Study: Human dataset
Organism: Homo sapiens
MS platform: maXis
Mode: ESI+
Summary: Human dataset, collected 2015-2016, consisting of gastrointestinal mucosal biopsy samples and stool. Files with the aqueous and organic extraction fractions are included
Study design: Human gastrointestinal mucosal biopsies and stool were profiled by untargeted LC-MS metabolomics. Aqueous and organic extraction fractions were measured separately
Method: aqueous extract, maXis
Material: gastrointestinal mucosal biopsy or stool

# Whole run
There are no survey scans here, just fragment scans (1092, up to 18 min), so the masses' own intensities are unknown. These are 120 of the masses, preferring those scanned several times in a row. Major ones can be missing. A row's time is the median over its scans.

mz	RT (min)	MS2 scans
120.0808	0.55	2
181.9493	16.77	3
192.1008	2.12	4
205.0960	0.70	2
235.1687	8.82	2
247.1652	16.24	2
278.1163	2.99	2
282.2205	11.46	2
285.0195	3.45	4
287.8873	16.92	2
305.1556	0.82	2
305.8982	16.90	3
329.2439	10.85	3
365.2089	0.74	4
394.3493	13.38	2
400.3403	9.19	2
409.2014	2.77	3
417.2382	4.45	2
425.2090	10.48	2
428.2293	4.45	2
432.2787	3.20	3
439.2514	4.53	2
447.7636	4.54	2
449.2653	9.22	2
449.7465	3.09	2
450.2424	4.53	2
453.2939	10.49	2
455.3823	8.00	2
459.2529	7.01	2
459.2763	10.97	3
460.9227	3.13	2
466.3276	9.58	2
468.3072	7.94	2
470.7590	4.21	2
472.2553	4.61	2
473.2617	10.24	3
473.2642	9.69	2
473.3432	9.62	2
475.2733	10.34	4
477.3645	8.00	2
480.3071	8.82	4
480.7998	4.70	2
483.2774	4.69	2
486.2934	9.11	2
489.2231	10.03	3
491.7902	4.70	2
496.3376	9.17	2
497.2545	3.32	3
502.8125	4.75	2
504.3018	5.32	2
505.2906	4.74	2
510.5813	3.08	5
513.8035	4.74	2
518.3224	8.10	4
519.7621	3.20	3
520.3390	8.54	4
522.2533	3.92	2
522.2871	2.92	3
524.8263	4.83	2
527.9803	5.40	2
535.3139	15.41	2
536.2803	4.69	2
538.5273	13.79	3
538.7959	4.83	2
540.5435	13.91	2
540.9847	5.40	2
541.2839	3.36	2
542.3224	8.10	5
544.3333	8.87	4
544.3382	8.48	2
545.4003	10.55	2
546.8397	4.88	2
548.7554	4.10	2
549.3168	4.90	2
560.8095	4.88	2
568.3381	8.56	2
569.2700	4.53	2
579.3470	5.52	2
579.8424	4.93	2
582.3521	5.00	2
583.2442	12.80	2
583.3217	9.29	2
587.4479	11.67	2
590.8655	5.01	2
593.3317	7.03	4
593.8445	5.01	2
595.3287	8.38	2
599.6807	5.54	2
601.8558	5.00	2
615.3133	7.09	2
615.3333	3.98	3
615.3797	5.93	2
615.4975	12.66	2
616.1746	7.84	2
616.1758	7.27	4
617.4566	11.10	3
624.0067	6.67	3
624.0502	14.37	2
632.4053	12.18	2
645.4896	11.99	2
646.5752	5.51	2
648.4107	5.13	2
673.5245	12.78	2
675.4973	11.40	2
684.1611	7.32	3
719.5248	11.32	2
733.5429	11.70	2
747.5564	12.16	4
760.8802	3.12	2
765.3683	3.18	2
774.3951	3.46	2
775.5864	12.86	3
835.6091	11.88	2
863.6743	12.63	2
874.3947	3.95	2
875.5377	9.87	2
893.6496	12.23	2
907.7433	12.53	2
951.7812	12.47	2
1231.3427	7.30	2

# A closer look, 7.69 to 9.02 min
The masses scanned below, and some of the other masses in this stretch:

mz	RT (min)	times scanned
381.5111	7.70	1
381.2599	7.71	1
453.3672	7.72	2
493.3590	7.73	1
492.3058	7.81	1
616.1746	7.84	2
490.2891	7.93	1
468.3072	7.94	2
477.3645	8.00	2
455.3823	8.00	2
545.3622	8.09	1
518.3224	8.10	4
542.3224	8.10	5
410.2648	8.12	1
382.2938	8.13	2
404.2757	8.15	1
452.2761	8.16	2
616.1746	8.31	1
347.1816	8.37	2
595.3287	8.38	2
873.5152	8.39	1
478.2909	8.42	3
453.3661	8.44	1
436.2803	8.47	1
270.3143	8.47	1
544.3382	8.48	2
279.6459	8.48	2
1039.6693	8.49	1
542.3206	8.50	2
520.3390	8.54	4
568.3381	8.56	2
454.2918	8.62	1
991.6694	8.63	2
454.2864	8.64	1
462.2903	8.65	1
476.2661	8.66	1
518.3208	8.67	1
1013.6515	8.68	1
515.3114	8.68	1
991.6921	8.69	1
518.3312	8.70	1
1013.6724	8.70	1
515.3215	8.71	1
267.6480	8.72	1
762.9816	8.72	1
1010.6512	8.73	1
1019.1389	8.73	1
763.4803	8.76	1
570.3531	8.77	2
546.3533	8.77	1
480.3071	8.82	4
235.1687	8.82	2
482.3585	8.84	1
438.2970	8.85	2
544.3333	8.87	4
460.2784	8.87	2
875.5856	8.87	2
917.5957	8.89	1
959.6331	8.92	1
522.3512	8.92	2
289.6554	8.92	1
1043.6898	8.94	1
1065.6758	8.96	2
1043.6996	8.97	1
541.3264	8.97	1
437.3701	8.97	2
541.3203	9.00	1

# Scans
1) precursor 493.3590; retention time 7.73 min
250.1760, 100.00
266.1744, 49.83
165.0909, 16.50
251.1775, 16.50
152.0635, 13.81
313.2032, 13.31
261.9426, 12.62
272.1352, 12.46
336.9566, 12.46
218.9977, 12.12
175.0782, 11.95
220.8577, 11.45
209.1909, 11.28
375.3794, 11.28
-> No annotation.

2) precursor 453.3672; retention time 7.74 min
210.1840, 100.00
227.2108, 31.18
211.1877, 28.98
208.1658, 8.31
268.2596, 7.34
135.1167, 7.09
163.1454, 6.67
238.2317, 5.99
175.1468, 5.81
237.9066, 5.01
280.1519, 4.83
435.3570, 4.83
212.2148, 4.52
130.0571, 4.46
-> Best ion formula, uncertain: C26H49N2O4+.
Peaks:
  135.1167 = C10H15+
  175.1468 = C13H19+
  210.1840 = C13H24NO+
  227.2108 = C13H27N2O+
  435.3570 = C26H47N2O3+ loss of H2O

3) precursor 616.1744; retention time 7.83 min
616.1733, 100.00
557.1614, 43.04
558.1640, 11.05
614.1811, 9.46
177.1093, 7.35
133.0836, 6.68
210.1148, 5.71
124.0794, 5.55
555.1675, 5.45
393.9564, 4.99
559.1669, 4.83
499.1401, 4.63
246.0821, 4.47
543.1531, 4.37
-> No annotation.

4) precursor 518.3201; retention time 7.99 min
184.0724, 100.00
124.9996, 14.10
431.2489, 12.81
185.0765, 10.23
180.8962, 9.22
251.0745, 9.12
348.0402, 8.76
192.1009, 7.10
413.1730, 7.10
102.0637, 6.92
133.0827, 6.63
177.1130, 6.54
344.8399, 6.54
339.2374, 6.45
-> A weak lead: LPC 18:3, C26H48NO7P, [M+H]+.
Peaks:
  124.9996 = C2H6O4P+
  184.0724 = C5H15NO4P+
  192.1009 = C11H14NO2+

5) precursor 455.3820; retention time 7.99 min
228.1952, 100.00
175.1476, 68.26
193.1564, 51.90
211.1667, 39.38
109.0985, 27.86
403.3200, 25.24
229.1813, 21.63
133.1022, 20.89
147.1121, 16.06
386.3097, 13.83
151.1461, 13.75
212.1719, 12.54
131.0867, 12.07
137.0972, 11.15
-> Possibly a dimer of the ion at 228.1952. Tentative formulas, best first: C26H51N2O4+, score 0.22.

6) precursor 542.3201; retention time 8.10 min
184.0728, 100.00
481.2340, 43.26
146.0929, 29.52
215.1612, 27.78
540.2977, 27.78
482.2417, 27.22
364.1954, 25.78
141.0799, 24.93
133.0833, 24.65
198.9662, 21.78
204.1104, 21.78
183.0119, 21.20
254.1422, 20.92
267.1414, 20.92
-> The ion is C28H49NO7P+. A better scan would help confirm this. Much of the strong signal is not assigned to this ion.

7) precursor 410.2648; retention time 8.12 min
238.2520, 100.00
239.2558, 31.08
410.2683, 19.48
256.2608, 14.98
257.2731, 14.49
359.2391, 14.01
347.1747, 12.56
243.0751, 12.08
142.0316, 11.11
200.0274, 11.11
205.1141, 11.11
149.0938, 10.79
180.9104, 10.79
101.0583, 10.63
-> Best ion formula, uncertain: C19H41NO6P+. A better scan would help confirm this.

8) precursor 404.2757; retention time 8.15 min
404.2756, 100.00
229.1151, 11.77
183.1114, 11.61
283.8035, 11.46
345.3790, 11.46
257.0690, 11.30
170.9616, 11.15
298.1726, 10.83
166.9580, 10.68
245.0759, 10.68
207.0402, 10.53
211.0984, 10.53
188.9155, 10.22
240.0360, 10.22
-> Best ion formula, uncertain: C22H39NNaO4+. This ion alone may not settle the call. Much of the strong signal is not assigned to this ion.

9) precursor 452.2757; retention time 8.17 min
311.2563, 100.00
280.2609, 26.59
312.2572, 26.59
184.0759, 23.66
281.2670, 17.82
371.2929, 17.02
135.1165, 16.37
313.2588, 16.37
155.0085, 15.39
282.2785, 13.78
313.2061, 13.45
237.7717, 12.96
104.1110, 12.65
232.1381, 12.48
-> The ion is C21H43NO7P+. Class: Glycerophospholipids.
Peaks:
  135.1165 = C10H15+
  155.0085 = C3H8O5P+
  184.0759 = C12H10NO+
  280.2609 = C18H34NO+
  282.2785 = C18H36NO+
  311.2563 = C19H35O3+

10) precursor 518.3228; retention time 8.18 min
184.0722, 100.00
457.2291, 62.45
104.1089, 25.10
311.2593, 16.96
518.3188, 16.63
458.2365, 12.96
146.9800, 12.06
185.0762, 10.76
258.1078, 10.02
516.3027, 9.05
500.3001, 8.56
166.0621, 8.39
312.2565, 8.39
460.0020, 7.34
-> A weak lead: LPC 18:3, C26H48NO7P, [M+H]+.
Peaks:
  166.0621 = C5H13NO3P+
  184.0722 = C5H15NO4P+
  258.1078 = C8H21NO6P+
  311.2593 = C19H35O3+
  518.3188 = C26H49NO7P+ (precursor)

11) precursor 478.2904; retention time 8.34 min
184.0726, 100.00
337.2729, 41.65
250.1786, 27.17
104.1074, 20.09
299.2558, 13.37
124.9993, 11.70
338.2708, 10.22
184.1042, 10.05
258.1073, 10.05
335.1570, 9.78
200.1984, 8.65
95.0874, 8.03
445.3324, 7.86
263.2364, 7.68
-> Best ion formula, uncertain: C23H45NO7P+. Class: Glycerophospholipids.
Peaks:
  104.1074 = C5H14NO+
  124.9993 = C2H6O4P+
  184.0726 = C5H15NO4P+
  200.1984 = C12H26NO+
  250.1786 = C15H24NO2+
  258.1073 = C8H21NO6P+
  263.2364 = C18H31O+
  299.2558 = C18H35O3+
  337.2729 = C21H37O3+

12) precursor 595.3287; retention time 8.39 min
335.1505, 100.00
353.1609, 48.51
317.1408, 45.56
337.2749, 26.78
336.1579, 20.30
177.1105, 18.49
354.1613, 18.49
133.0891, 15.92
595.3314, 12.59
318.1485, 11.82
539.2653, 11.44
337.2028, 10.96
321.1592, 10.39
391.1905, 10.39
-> Precursor loses C4H8 to 539.2653.

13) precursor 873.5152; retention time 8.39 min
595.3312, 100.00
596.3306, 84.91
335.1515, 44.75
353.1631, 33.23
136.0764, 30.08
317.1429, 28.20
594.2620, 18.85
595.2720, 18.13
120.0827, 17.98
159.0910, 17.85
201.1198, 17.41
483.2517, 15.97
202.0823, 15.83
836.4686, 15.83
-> By mass alone: 136.0764 C8H10NO+. Possible markers: 136.0764 (tyrosine immonium).

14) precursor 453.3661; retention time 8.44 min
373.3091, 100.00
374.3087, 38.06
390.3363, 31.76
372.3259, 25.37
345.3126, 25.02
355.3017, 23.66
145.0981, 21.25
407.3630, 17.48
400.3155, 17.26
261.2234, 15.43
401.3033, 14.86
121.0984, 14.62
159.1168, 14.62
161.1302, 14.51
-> By mass alone: 159.1168 C12H15+.

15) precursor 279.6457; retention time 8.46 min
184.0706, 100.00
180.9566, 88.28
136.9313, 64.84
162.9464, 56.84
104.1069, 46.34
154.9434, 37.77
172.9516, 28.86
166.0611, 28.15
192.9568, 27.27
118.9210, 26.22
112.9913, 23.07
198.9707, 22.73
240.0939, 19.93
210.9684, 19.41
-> Unassigned.

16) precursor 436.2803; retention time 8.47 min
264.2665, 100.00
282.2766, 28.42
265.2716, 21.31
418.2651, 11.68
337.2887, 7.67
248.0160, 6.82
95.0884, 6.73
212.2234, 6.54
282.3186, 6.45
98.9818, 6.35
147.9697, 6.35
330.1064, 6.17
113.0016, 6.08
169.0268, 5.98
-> Best ion formula, uncertain: C21H43NO6P+.
Peaks:
  264.2665 = C18H34N+
  282.2766 = C18H36NO+

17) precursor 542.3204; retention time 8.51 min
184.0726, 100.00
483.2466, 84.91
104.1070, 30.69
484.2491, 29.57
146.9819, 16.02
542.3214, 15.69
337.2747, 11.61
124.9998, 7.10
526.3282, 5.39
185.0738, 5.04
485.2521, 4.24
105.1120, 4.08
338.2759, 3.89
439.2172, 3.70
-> The ion is C26H50NNaO7P+. Class: Glycerophospholipids.
Peaks:
  104.1070 = C5H14NO+
  146.9819 = C2H5NaO4P+
  483.2466 = C23H41NaO7P+ loss of C3H9N
  542.3214 = C26H50NNaO7P+ (precursor)

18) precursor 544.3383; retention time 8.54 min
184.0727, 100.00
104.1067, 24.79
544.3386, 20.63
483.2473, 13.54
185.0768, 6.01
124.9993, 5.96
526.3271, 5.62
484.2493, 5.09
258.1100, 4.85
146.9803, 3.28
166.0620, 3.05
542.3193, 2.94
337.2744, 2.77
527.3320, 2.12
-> Likely the lipid LPC 20:4 (C28H50NO7P, [M+H]+).
Peaks:
  104.1067 = C5H14NO+
  124.9993 = C2H6O4P+
  184.0727 = C5H15NO4P+
  526.3271 = C28H49NO6P+ loss of H2O
  544.3386 = C28H51NO7P+ (precursor)

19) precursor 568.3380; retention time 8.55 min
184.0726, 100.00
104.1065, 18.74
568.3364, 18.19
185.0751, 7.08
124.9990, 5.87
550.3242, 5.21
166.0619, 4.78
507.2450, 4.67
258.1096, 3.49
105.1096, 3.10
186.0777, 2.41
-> Fragments are those of a lysophosphatidylcholine. Mass fits LPC 22:6, C30H50NO7P, as [M+H]+. Double-bond position and branching are not determined.
Peaks:
  104.1065 = C5H14NO+
  124.9990 = C2H6O4P+
  166.0619 = C5H13NO3P+
  184.0726 = C5H15NO4P+
  550.3242 = C30H49NO6P+ loss of H2O
  568.3364 = C30H51NO7P+ (precursor)

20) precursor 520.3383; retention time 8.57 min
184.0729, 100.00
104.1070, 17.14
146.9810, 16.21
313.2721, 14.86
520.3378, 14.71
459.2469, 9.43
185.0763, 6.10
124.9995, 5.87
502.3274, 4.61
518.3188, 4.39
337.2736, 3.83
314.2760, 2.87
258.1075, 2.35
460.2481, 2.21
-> Likely formula C26H50NO7P ([M+H]+, ion C26H51NO7P+). Class: Glycerophospholipids.
Peaks:
  104.1070 = C5H14NO+
  124.9995 = C2H6O4P+
  184.0729 = C5H15NO4P+
  313.2721 = C19H37O3+
  502.3274 = C26H49NO6P+ loss of H2O
  520.3378 = C26H51NO7P+ (precursor)

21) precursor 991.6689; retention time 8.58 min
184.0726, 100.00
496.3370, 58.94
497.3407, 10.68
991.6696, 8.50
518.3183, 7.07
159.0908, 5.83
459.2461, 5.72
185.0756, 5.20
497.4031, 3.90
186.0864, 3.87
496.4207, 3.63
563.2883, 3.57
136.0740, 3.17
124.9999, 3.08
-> The ion is C48H101N2O14P2+. Class: Glycerophospholipids.
Peaks:
  159.0908 = C10H11N2+
  184.0726 = C5H15NO4P+
  991.6696 = C48H101N2O14P2+ (precursor)

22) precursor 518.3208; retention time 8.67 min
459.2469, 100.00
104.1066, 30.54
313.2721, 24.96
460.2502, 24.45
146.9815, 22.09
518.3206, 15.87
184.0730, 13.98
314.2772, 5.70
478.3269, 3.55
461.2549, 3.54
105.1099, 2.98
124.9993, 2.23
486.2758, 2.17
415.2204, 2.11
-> [M+Na]+ of LPC 16:0, C24H50NO7P.
Peaks:
  104.1066 = C5H14NO+
  146.9815 = C2H5NaO4P+
  313.2721 = C19H37O3+
  459.2469 = C21H41NaO7P+ loss of C3H9N
  518.3206 = C24H50NNaO7P+ (precursor)

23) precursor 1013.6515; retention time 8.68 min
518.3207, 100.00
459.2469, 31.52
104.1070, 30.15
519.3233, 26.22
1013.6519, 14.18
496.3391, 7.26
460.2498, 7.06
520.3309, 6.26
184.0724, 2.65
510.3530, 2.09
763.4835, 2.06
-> Appears at about the same time as scan 22, and together they fit one molecule, C24H50NO7P, as [M+Na]+ there and [2M+Na]+ here. So this ion is probably C48H100N2NaO14P2+.
Peaks:
  104.1070 = C5H14NO+
  1013.6519 = C48H100N2NaO14P2+ (precursor)

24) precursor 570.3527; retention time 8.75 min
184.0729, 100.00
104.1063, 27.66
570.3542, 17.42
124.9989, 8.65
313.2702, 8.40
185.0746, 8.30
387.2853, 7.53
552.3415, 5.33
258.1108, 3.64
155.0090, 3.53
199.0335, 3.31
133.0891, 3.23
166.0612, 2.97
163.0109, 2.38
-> Level 3: LPC 22:5 | C30H52NO7P | [M+H]+.
Peaks:
  104.1063 = C5H14NO+
  124.9989 = C2H6O4P+
  184.0729 = C5H15NO4P+
  313.2702 = C19H37O3+
  387.2853 = C25H39O3+
  552.3415 = C30H51NO6P+ loss of H2O
  570.3542 = C30H53NO7P+ (precursor)

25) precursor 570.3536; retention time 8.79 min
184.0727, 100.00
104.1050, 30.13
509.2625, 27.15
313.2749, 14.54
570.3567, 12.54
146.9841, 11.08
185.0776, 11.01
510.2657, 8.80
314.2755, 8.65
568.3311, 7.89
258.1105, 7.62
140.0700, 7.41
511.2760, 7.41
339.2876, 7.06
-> A weak lead: LPC 22:5, C30H52NO7P, [M+H]+.
Peaks:
  140.0700 = C7H10NO2+
  146.9841 = C4H4O4P+
  184.0727 = C5H15NO4P+
  339.2876 = C21H39O3+
  511.2760 = C27H44O7P+ loss of C3H9N
  570.3567 = C30H53NO7P+ (precursor)

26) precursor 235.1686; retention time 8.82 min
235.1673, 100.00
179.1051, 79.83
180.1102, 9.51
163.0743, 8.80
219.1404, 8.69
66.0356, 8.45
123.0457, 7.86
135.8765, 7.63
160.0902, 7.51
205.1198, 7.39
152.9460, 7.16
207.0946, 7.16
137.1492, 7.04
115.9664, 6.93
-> Likely formula C15H22O2 ([M+H]+, ion C15H23O2+).
Peaks:
  163.0743 = C10H11O2+ loss of C5H12
  179.1051 = C11H15O2+ loss of C4H8
  205.1198 = C13H17O2+ loss of C2H6
  235.1673 = C15H23O2+ (precursor)

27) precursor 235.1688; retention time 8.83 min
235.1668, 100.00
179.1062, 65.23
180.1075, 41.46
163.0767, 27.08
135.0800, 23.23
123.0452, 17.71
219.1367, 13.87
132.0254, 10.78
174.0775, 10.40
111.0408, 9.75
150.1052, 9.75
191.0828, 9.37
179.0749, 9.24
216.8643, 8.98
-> Likely formula C15H22O2 ([M+H]+, ion C15H23O2+).

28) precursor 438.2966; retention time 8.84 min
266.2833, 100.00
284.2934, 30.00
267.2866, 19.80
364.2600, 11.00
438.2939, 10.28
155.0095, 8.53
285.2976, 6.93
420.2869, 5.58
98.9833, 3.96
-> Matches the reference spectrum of LPE O-16:1: C21H44NO6P, ion [M+H]+. Compound class: ether lysophosphatidylethanolamine.
Peaks:
  98.9833 = H4O4P+
  155.0095 = C3H8O5P+
  266.2833 = C18H36N+
  284.2934 = C18H38NO+
  364.2600 = C18H39NO4P+ loss of C3H6O2
  420.2869 = C21H43NO5P+ loss of H2O
  438.2939 = C21H45NO6P+ (precursor)

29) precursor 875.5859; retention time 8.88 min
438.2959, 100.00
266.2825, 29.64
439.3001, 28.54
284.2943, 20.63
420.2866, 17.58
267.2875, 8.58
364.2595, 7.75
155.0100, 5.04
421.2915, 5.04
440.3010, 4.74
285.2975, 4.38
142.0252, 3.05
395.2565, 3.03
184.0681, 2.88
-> Appears at about the same time as scan 28, and together they fit one molecule, C21H44NO6P, as [M+H]+ there and [2M+H]+ here. The ion is then C42H89N2O12P2+.
Peaks:
  155.0100 = C3H8O5P+
  266.2825 = C18H36N+
  284.2943 = C18H38NO+

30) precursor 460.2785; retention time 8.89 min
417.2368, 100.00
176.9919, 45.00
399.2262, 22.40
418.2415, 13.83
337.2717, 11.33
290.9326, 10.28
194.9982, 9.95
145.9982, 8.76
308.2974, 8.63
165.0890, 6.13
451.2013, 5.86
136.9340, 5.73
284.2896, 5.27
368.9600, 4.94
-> Appears at about the same time as scan 28, and the two masses fit one molecule, C21H44NO6P, as [M+H]+ there and [M+Na]+ here. A weak lead: LPE O-16:1, C21H44NO6P, [M+Na]+.
Peaks:
  176.9919 = C3H7NaO5P+
  337.2717 = C19H38NaO3+
  399.2262 = C19H37NaO5P+ loss of C2H7NO
  417.2368 = C19H39NaO6P+ loss of C2H5N

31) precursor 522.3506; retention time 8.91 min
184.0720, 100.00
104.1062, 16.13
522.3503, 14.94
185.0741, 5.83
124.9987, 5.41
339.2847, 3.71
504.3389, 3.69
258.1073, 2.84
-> The ion is C26H53NO7P+. Class: Glycerophospholipids.
Peaks:
  104.1062 = C5H14NO+
  124.9987 = C2H6O4P+
  184.0720 = C5H15NO4P+
  522.3503 = C26H53NO7P+ (precursor)

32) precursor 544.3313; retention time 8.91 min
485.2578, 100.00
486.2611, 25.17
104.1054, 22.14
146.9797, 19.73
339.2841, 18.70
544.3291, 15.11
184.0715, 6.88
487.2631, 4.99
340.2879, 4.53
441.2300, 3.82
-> Likely the lipid LPC 18:1 (C26H52NO7P, [M+Na]+). A better scan would help confirm this.
Peaks:
  104.1054 = C5H14NO+
  339.2841 = C19H40NaO3+
  485.2578 = C23H43NaO7P+ loss of C3H9N
  544.3291 = C26H52NNaO7P+ (precursor)

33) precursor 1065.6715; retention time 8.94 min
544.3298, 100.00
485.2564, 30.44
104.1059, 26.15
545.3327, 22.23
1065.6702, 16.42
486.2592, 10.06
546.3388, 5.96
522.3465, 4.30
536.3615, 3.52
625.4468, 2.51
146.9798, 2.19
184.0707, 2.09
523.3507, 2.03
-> The ion is C52H104N2NaO14P2+. Much of the strong signal is not assigned to this ion.

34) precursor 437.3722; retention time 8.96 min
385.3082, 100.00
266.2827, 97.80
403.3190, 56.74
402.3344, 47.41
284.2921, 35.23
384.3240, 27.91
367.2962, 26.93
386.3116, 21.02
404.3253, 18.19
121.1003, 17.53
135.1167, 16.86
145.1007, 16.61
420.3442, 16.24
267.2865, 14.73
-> Precursor loses NH3 to 420.3442, H2O + NH3 to 402.3344. Tentative formulas, best first: C26H49N2O3+, score 0.82. If right, neutral C26H48N2O3, [M+H]+. If C26H49N2O3+: assigned ions: 420.3442 C26H46NO3+, 402.3344 C26H44NO2+, 384.3240 C26H42NO+, 367.2962 C21H39N2O3+, 284.2921 C18H38NO+, 266.2827 C18H36N+, 145.1007 C11H13+, 135.1167 C10H15+, 121.1003 C9H13+.

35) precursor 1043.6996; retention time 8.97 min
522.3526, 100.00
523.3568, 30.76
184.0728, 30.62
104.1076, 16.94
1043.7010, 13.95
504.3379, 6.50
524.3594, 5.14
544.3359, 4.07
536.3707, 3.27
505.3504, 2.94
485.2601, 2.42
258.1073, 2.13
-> The ion is C52H105N2O14P2+. Much of the strong signal is not assigned to this ion.

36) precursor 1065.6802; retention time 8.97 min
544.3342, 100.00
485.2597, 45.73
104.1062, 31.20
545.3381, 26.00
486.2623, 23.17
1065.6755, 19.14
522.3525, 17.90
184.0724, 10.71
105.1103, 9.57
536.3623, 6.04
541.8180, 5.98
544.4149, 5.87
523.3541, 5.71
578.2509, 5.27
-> The ion is C52H104N2NaO14P2+. Much of the strong signal is not assigned to this ion.

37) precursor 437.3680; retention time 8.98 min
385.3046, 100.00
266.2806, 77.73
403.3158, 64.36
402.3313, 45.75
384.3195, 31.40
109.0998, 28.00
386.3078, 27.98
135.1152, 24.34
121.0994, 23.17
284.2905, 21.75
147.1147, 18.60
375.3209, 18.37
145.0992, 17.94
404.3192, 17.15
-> Precursor loses H2O + NH3 to 402.3313.

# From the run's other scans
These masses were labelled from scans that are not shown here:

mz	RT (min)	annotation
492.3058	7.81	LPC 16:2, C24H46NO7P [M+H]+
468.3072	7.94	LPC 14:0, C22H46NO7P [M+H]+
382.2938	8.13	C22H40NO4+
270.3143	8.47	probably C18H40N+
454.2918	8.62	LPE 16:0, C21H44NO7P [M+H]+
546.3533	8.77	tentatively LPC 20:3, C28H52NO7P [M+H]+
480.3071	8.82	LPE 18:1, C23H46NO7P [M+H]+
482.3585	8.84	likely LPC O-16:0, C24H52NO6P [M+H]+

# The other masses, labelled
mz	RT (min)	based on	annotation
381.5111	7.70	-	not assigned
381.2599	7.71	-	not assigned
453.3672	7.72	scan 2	tentatively C26H49N2O4+
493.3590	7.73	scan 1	not assigned
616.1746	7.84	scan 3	not assigned
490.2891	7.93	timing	probably [M+Na]+ of the molecule that gives 468.3072 (LPC 14:0)
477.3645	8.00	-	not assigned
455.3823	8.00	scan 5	not assigned
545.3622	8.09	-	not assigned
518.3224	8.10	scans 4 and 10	tentatively LPC 18:3, C26H48NO7P [M+H]+
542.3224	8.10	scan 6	probably C28H49NO7P+ (the spectrum may be mixed)
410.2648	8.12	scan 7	tentatively C19H41NO6P+
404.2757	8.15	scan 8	tentatively C22H39NNaO4+ (the spectrum may be mixed)
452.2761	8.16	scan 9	C21H43NO7P+
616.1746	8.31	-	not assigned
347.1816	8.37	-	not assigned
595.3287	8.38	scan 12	not assigned
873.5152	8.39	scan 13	not assigned
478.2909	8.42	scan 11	tentatively C23H45NO7P+
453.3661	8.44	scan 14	not assigned
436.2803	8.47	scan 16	tentatively C21H43NO6P+
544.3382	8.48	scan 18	likely LPC 20:4, C28H50NO7P [M+H]+
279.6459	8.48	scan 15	not assigned
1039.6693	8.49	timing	probably [2M+H]+ of the molecule that gives 520.3390 (C26H50NO7P)
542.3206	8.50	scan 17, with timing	probably [M+Na]+ of the molecule that gives 520.3390 (C26H50NO7P)
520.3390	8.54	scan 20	probably C26H50NO7P [M+H]+
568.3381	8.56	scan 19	LPC 22:6, C30H50NO7P [M+H]+
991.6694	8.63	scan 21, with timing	probably [2M+H]+ of the molecule that gives 518.3208 (LPC 16:0)
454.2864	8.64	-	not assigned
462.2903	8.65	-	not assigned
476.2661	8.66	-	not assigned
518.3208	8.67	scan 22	LPC 16:0, C24H50NO7P [M+Na]+
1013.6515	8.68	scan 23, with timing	probably [2M+Na]+ of the molecule that gives 518.3208 (LPC 16:0)
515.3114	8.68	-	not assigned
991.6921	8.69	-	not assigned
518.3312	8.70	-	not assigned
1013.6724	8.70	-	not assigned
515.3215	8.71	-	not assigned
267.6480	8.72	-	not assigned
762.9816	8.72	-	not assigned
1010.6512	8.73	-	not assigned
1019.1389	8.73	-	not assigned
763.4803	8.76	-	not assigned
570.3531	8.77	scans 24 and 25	LPC 22:5, C30H52NO7P [M+H]+
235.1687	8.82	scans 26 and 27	probably C15H22O2 [M+H]+
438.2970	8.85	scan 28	putatively LPE O-16:1, C21H44NO6P [M+H]+
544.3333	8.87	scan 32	likely LPC 18:1, C26H52NO7P [M+Na]+
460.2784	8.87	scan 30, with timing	probably [M+Na]+ of the molecule that gives 438.2970 (putatively LPE O-16:1)
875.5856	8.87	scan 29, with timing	probably [2M+H]+ of the molecule that gives 438.2970 (putatively LPE O-16:1)
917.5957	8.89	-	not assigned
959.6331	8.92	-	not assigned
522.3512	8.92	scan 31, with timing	probably [M+H]+ of the molecule that gives 544.3333 (likely LPC 18:1)
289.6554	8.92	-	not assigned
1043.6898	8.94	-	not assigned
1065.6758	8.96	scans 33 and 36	probably C52H104N2NaO14P2+ (the spectrum may be mixed)
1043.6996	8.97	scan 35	probably C52H105N2O14P2+ (the spectrum may be mixed)
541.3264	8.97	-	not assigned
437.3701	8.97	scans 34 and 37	not assigned
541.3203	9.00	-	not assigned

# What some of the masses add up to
- At 7.94 min, 2 masses probably come from one molecule, LPC 14:0 (C22H46NO7P): 468.3072 [M+H]+ and 490.2891 [M+Na]+.
- At 8.54 min, 3 masses probably come from one molecule, C26H50NO7P: 520.3390 [M+H]+, 542.3206 [M+Na]+ and 1039.6693 [2M+H]+.
- At 8.67 min, 3 masses probably come from one molecule, LPC 16:0 (C24H50NO7P): 518.3208 [M+Na]+, 991.6694 [2M+H]+ and 1013.6515 [2M+Na]+.
- At 8.85 min, 3 masses probably come from one molecule, putatively LPE O-16:1 (C21H44NO6P): 438.2970 [M+H]+, 460.2784 [M+Na]+ and 875.5856 [2M+H]+.
- At 8.87 min, 2 masses probably come from one molecule, likely LPC 18:1 (C26H52NO7P): 544.3333 [M+Na]+ and 522.3512 [M+H]+.